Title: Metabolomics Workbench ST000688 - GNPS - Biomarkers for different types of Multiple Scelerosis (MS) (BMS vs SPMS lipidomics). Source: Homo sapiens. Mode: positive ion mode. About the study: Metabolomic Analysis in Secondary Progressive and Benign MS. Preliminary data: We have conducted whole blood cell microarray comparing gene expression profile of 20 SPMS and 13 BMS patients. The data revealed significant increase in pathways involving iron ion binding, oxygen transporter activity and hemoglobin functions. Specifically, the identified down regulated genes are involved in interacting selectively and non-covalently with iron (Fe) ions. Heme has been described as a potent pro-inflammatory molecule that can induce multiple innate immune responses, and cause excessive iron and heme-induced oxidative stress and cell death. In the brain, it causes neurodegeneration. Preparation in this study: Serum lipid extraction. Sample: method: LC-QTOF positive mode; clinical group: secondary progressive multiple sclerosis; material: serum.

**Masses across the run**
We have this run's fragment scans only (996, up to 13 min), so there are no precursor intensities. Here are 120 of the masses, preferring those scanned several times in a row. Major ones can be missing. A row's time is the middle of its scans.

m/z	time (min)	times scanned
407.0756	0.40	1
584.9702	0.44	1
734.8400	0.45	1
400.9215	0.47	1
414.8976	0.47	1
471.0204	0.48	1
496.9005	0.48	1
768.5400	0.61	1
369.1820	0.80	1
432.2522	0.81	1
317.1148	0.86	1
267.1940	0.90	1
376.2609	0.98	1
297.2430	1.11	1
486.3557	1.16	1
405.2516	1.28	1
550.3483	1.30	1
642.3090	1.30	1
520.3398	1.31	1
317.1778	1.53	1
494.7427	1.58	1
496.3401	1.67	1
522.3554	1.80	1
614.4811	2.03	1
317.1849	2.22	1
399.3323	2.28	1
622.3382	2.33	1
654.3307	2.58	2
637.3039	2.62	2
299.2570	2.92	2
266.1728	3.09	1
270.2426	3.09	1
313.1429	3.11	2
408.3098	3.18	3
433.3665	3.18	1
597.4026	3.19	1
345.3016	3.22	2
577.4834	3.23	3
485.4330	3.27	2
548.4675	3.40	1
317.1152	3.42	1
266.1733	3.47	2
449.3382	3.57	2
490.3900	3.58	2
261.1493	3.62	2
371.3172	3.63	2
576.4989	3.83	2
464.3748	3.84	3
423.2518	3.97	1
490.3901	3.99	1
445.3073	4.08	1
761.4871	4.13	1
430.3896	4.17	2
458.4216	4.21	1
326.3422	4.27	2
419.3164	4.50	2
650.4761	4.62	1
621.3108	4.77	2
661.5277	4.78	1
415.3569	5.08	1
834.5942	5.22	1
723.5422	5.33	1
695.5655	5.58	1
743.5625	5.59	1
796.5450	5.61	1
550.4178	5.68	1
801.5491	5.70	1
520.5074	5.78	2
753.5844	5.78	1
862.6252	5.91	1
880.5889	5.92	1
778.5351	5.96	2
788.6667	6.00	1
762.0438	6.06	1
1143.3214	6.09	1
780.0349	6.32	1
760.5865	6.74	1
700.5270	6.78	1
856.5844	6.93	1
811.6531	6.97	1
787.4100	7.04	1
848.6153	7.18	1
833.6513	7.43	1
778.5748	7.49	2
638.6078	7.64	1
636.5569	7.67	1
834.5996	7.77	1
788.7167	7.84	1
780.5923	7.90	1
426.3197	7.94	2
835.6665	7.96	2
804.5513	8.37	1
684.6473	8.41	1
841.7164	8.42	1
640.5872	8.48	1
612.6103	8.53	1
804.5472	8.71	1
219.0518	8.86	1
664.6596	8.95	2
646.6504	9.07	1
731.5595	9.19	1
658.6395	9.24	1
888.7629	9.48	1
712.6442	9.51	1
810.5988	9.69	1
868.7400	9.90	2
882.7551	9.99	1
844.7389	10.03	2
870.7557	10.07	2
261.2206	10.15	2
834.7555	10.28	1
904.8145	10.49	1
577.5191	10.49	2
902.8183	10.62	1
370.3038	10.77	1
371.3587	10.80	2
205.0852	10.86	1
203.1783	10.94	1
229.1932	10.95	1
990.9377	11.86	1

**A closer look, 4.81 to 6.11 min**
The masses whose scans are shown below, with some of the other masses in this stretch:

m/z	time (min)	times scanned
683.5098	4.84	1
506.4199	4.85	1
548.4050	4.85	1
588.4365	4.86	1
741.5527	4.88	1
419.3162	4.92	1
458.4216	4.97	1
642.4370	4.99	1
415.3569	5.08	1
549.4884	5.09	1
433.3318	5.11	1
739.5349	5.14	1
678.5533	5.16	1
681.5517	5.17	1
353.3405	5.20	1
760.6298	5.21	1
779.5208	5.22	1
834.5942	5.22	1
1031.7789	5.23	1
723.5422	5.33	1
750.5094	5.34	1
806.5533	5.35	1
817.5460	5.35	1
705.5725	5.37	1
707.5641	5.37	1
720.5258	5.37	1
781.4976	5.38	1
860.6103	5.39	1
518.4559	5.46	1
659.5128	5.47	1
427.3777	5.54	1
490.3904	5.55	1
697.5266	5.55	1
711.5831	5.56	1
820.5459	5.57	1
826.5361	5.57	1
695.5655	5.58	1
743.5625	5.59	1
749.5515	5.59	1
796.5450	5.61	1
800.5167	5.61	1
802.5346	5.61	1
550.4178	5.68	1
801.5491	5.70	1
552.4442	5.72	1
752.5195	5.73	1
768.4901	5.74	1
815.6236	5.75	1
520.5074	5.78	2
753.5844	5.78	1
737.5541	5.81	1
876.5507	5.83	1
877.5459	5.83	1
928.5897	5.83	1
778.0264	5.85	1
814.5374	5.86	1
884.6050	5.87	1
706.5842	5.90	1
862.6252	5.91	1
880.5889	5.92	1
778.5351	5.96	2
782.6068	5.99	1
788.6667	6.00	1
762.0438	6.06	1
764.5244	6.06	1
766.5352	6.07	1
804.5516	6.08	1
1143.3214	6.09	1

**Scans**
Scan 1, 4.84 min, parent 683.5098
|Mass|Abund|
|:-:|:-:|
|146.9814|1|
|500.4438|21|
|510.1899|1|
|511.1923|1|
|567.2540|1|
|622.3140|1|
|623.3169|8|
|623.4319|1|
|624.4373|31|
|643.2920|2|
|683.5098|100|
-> Likely the lipid SM 31:1;O2 (C36H73N2O6P, [M+Na]+).
Peak assignments:
- 624.4373: C33H64NNaO6P+ loss of C3H9N
- 683.5098: C36H73N2NaO6P+ precursor

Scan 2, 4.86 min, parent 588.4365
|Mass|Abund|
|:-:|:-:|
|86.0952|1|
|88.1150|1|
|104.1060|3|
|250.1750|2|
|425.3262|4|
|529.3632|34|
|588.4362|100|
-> Mass differences fit C3H9N to 529.3632. Low-mass fragments fit 104.1060 C5H14NO+. Candidate ion formulas, none certain: C34H58N3O5+, score 0.13. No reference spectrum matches.

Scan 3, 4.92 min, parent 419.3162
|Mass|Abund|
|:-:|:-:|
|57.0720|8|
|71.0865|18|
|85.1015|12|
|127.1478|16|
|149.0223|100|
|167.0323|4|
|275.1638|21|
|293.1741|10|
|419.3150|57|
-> [M+H]+ of C26H42O4; probably Diisononyl phthalate, CC(C)CCCCCCOC(=O)c1ccccc1C(=O)OCCCCCCC(C)C or a near isomer. Likely class: Benzene and substituted derivatives.
Peak assignments:
- 85.1015: C6H13+
- 127.1478: C9H19+
- 149.0223: C8H5O3+
- 275.1638: C17H23O3+
- 293.1741: C17H25O4+
- 419.3150: C26H43O4+ precursor

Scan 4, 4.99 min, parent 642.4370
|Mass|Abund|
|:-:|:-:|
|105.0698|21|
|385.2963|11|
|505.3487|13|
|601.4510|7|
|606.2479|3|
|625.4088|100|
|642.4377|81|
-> Ion formula probably C38H60NO7+.
Possible structures for C38H56O7 [M+NH4]+ (probability):
- 0.10 CCCCCCCCCCCCCCCC(=O)OCC(O)C1OC(c2ccc(C)cc2)OC2COC(c3ccc(C)cc3)OC21 (in silico)
- 0.90 other
Peak assignments:
- 105.0698: C8H9+
- 385.2963: C22H41O5+
- 625.4088: C38H57O7+ loss of NH3
- 642.4377: C38H60NO7+ precursor

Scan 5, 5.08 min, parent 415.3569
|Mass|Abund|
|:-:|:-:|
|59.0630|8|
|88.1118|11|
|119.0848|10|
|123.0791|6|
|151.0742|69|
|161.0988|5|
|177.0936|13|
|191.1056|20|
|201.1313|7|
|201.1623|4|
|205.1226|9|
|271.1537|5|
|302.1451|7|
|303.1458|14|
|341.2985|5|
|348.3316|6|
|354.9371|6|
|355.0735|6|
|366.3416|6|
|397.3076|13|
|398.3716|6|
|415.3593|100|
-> Ion formula probably C28H47O2+.

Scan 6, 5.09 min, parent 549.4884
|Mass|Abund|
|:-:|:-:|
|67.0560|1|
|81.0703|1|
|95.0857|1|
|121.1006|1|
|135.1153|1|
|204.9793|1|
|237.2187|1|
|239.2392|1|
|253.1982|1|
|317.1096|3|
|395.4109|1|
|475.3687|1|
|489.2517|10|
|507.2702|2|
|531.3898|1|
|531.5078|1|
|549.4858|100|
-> Low-mass fragments fit 121.1006 C9H13+, 95.0857 C7H11+, 81.0703 C6H9+. Formula: undetermined. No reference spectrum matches.

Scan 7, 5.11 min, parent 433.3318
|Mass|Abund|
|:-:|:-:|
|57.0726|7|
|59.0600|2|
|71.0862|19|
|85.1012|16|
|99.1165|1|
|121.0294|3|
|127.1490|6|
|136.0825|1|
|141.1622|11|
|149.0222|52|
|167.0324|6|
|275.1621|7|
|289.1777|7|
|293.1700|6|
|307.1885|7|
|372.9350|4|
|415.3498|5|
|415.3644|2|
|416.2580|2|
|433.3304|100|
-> Ion formula probably C27H45O4+. The call may need more than this one scan.
Peak assignments:
- 71.0862: C5H11+
- 85.1012: C6H13+
- 127.1490: C9H19+
- 149.0222: C8H5O3+
- 307.1885: C18H27O4+
- 433.3304: C27H45O4+ precursor

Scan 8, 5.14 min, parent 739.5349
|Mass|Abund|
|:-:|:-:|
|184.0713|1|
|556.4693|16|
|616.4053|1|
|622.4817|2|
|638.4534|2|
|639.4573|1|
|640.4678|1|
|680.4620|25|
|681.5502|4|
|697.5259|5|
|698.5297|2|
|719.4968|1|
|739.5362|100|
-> Likely the lipid SM 34:2;O3 (C39H77N2O7P, [M+Na]+).
Peak assignments:
- 680.4620: C36H68NNaO7P+ loss of C3H9N
- 697.5259: C37H75N2NaO6P+ loss of C2H2O
- 739.5362: C39H77N2NaO7P+ precursor

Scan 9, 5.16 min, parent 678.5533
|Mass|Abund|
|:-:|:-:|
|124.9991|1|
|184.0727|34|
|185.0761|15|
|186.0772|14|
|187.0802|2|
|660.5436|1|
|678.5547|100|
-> Candidate ion formulas, none certain: C36H77N3O6P+, score 0.42. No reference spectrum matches.

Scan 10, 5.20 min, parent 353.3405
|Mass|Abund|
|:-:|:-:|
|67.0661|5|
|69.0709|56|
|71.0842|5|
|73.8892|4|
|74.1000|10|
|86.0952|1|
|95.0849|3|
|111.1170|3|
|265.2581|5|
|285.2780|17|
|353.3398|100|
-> Ion formula C23H45O2+; adduct and structure open. A better scan would help confirm this.

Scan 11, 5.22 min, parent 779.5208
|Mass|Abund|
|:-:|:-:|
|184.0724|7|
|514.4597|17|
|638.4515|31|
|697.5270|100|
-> Ion formula probably C42H77NaO9P+. This ion alone may not settle the call.

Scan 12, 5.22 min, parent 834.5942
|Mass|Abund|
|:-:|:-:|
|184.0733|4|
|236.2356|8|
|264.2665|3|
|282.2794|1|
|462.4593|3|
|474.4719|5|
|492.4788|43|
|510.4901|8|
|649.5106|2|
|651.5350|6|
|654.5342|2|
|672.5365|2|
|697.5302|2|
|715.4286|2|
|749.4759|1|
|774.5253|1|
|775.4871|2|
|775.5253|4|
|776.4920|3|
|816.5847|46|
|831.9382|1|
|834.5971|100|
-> A weak lead: Hex2Cer 32:1;O2, C44H83NO13, [M+H]+.
Peak assignments:
- 236.2356: C16H30N+
- 492.4788: C32H62NO2+
- 510.4901: C32H64NO3+
- 651.5350: C43H71O4+
- 672.5365: C38H74NO8+
- 816.5847: C44H82NO12+ loss of H2O
- 834.5971: C44H84NO13+ precursor

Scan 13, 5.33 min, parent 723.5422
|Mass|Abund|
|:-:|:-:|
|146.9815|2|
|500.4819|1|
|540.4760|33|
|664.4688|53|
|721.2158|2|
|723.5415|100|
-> A weak lead: SM 34:2;O2, C39H77N2O6P, [M+Na]+.
Peak assignments:
- 664.4688: C36H68NNaO6P+ loss of C3H9N
- 723.5415: C39H77N2NaO6P+ precursor

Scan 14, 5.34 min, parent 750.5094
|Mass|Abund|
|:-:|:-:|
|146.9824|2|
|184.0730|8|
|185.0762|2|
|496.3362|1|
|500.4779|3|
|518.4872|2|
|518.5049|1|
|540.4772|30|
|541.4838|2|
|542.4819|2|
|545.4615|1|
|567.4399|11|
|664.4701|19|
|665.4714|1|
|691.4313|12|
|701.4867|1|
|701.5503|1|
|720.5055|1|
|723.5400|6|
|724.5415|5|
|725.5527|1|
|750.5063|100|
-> Likely the lipid PC 32:3 (C40H74NO8P, [M+Na]+).
Peak assignments:
- 146.9824: C2H5NaO4P+
- 500.4779: C32H63NNaO+
- 691.4313: C37H65NaO8P+ loss of C3H9N
- 750.5063: C40H74NNaO8P+ precursor

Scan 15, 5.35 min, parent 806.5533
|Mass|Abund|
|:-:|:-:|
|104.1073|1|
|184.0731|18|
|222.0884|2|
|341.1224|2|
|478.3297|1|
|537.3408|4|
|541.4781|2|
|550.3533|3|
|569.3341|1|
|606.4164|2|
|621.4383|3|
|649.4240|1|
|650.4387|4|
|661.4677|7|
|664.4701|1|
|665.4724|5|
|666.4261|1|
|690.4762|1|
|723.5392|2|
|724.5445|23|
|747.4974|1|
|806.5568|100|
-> Ion formula probably C42H81NO11P+.
Peak assignments:
- 184.0731: C5H15NO4P+
- 222.0884: C8H17NO4P+
- 341.1224: C16H21O8+
- 478.3297: C24H49NO6P+
- 650.4387: C33H65NO9P+
- 665.4724: C35H70O9P+
- 724.5445: C38H79NO9P+ loss of C4H2O2
- 806.5568: C42H81NO11P+ precursor

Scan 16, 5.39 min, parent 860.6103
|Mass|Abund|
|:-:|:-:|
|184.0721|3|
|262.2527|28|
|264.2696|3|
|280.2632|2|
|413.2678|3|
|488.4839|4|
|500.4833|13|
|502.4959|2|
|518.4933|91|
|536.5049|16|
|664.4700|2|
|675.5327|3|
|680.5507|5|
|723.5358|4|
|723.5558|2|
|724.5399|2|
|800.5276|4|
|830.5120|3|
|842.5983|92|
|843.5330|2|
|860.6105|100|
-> A weak lead: Hex2Cer 34:2;O2, C46H85NO13, [M+H]+.
Peak assignments:
- 262.2527: C18H32N+
- 488.4839: C33H62NO+
- 500.4833: C34H62NO+
- 518.4933: C34H64NO2+
- 536.5049: C34H66NO3+
- 723.5358: C42H75O9+
- 842.5983: C46H84NO12+ loss of H2O
- 860.6105: C46H86NO13+ precursor

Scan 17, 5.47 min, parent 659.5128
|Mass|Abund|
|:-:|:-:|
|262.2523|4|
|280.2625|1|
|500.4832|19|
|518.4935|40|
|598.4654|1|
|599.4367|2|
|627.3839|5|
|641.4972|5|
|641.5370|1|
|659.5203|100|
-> Mass differences fit C2H8NO4P to 518.4935. Candidate ion formulas, none certain: C36H72N2O6P+, score 0.57. If right, neutral C36H71N2O6P, [M+H]+. Under C36H72N2O6P+: fragments: 641.4972 C36H70N2O5P+, 518.4935 C34H64NO2+, 500.4832 C34H62NO+, 262.2523 C18H32N+. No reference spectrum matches.

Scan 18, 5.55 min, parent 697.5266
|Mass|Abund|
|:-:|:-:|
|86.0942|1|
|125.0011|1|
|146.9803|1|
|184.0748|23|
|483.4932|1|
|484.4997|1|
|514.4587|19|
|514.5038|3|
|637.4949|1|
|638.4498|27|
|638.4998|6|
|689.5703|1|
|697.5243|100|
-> Ion C37H75N2NaO6P+, likely [M+Na]+ of C37H75N2O6P; structure open.
Peak assignments:
- 184.0748: C12H10NO+
- 637.4949: C36H71NaO5P+ loss of CH4N2O
- 638.4498: C34H66NNaO6P+ loss of C3H9N
- 697.5243: C37H75N2NaO6P+ precursor

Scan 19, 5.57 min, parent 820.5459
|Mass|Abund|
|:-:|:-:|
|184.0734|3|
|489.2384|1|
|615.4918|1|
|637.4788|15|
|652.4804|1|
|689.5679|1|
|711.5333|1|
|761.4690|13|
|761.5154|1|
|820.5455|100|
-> Ion C44H80NNaO9P+, likely [M+Na]+ of C44H80NO9P; structure open. Likely class: Glycerophospholipids. A better scan would help confirm this.
Peak assignments:
- 489.2384: C25H39NaO6P+
- 761.4690: C41H71NaO9P+ loss of C3H9N
- 820.5455: C44H80NNaO9P+ precursor

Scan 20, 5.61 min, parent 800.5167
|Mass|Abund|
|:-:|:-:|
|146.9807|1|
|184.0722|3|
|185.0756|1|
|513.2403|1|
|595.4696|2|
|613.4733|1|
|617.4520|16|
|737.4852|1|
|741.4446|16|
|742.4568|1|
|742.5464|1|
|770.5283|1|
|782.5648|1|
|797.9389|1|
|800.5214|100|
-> A weak lead: PC 36:6, C44H76NO8P, [M+Na]+.
Peak assignments:
- 146.9807: C2H5NaO4P+
- 737.4852: C43H71NaO6P+ loss of CH5NO2
- 741.4446: C41H67NaO8P+ loss of C3H9N
- 800.5214: C44H76NNaO8P+ precursor

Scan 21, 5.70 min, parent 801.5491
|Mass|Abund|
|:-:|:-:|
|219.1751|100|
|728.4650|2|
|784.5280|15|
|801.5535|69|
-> [M+NH4]+ of C48H69N3O6; best candidate, uncertain: Irganox 3114, CC(C)(C)c1cc(Cn2c(=O)n(Cc3cc(C(C)(C)C)c(O)c(C(C)(C)C)c3)c(=O)n(Cc3cc(C(C)(C)C)c(O)c(C(C)(C)C)c3)c2=O)cc(C(C)(C)C)c1O.
Possible structures for C48H69N3O6 [M+NH4]+ (probability):
- 0.65 Irganox 3114, CC(C)(C)c1cc(Cn2c(=O)n(Cc3cc(C(C)(C)C)c(O)c(C(C)(C)C)c3)c(=O)n(Cc3cc(C(C)(C)C)c(O)c(C(C)(C)C)c3)c2=O)cc(C(C)(C)C)c1O
- 0.35 other
Peak assignments:
- 219.1751: C15H23O+
- 784.5280: C48H70N3O6+ loss of NH3
- 801.5535: C48H73N4O6+ precursor

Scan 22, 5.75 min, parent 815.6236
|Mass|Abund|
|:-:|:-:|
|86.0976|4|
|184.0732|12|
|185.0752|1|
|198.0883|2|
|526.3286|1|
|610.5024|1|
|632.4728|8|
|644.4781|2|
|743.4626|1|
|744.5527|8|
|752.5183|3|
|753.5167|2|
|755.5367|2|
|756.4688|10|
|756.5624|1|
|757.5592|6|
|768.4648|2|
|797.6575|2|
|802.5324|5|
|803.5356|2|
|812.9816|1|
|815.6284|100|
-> Ion formula probably C45H88N2O8P+. A better scan would help confirm this.

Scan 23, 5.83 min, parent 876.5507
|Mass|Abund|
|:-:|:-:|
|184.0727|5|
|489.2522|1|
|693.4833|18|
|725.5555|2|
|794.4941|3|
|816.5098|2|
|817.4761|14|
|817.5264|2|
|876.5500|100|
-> Ion C50H80NNaO8P+, likely [M+Na]+ of C50H80NO8P; structure open. A better scan would help confirm this.
Peak assignments:
- 816.5098: C48H74NaO7P+•
- 817.4761: C47H71NaO8P+ loss of C3H9N
- 876.5500: C50H80NNaO8P+ precursor

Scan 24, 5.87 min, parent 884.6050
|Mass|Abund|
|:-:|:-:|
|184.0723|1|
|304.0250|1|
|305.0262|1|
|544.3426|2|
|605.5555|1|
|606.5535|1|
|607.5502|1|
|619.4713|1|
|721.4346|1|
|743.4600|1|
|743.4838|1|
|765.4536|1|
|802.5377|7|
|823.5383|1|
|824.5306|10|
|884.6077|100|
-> Ion formula C46H87NNaO13+; adduct and structure open. This ion alone may not settle the call.

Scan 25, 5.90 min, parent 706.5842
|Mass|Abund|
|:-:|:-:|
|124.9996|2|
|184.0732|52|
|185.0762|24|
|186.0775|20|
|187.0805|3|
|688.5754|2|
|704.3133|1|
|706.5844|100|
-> Candidate ion formulas, none certain: C38H81N3O6P+, score 0.34. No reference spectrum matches.

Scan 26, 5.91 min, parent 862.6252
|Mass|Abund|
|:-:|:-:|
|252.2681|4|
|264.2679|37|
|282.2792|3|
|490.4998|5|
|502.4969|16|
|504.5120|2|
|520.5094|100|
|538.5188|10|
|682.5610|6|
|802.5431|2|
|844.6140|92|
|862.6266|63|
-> Lipid Hex2Cer 18:1;O2/16:0 (C46H87NO13, [M+H]+), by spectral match. Belongs to dihexosylceramide.
Peak assignments:
- 252.2681: C17H34N+
- 264.2679: C18H34N+
- 282.2792: C18H36NO+
- 502.4969: C34H64NO+
- 504.5120: C34H66NO+
- 520.5094: C34H66NO2+
- 538.5188: C34H68NO3+
- 682.5610: C40H76NO7+
- 844.6140: C46H86NO12+ loss of H2O
- 862.6266: C46H88NO13+ precursor

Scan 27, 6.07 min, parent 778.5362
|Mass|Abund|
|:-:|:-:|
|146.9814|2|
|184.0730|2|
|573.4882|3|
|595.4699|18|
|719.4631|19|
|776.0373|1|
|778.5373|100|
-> Ion formula probably C42H78NNaO8P+. Likely class: Glycerophospholipids.
Peak assignments:
- 146.9814: C2H5NaO4P+
- 719.4631: C39H69NaO8P+ loss of C3H9N
- 778.5373: C42H78NNaO8P+ precursor

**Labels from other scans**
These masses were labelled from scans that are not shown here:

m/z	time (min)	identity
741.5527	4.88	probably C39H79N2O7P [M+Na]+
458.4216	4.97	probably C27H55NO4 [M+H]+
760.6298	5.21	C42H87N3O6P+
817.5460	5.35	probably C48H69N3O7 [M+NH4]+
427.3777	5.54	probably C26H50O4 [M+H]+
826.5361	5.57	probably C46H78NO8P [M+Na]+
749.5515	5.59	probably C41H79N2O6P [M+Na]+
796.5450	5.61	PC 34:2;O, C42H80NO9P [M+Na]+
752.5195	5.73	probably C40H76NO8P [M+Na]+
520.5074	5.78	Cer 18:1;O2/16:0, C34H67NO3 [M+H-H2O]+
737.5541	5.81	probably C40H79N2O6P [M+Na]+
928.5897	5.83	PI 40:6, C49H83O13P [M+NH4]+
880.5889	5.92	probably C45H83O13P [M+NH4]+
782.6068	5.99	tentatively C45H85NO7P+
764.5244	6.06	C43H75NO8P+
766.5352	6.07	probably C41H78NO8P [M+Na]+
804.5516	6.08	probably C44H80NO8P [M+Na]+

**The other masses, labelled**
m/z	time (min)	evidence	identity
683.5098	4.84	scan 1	likely SM 31:1;O2, C36H73N2O6P [M+Na]+
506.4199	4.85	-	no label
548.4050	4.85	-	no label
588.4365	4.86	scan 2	no label
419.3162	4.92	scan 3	likely Diisononyl phthalate or an isomer, C26H42O4 [M+H]+, usually a lab contaminant
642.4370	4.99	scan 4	tentatively C38H60NO7+
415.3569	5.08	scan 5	tentatively C28H47O2+
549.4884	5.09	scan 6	no label
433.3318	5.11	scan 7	tentatively C27H45O4+
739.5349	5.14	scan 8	likely SM 34:2;O3, C39H77N2O7P [M+Na]+
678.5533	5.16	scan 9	no label
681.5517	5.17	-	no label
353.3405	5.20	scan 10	probably C23H45O2+
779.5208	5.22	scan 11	tentatively C42H77NaO9P+
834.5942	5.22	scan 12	tentatively Hex2Cer 32:1;O2, C44H83NO13 [M+H]+
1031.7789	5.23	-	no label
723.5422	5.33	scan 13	tentatively SM 34:2;O2, C39H77N2O6P [M+Na]+
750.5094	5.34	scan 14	likely PC 32:3, C40H74NO8P [M+Na]+
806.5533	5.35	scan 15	tentatively C42H81NO11P+
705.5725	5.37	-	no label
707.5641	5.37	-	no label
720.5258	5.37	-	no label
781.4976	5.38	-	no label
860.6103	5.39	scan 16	tentatively Hex2Cer 34:2;O2, C46H85NO13 [M+H]+
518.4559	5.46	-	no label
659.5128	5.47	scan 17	no label
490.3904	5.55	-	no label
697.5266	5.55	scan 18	probably C37H75N2O6P [M+Na]+
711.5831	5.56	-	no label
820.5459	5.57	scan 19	probably C44H80NO9P [M+Na]+
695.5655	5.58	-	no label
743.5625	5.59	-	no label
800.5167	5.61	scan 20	tentatively PC 36:6, C44H76NO8P [M+Na]+
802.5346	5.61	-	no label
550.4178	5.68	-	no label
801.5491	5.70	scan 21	tentatively Irganox 3114, C48H69N3O6 [M+NH4]+, usually a lab contaminant
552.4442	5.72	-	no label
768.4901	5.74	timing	probably [M+K]+ of the molecule that gives 752.5195 (C40H76NO8P)
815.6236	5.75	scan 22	tentatively C45H88N2O8P+
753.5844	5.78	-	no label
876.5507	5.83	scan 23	probably C50H80NO8P [M+Na]+
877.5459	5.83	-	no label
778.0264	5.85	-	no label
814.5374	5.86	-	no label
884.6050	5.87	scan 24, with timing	probably [M+Na]+ of the molecule that gives 862.6252 (putatively Hex2Cer 18:1;O2/16:0)
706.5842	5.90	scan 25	no label
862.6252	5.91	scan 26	putatively Hex2Cer 18:1;O2/16:0, C46H87NO13 [M+H]+
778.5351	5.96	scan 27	tentatively C42H78NNaO8P+
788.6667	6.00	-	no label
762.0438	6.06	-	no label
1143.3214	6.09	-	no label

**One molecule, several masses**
- At 5.73 min, 2 masses probably come from one molecule, C40H76NO8P: 752.5195 [M+Na]+ and 768.4901 [M+K]+.
- At 5.91 min, 2 masses probably come from one molecule, putatively Hex2Cer 18:1;O2/16:0 (C46H87NO13): 862.6252 [M+H]+ and 884.6050 [M+Na]+.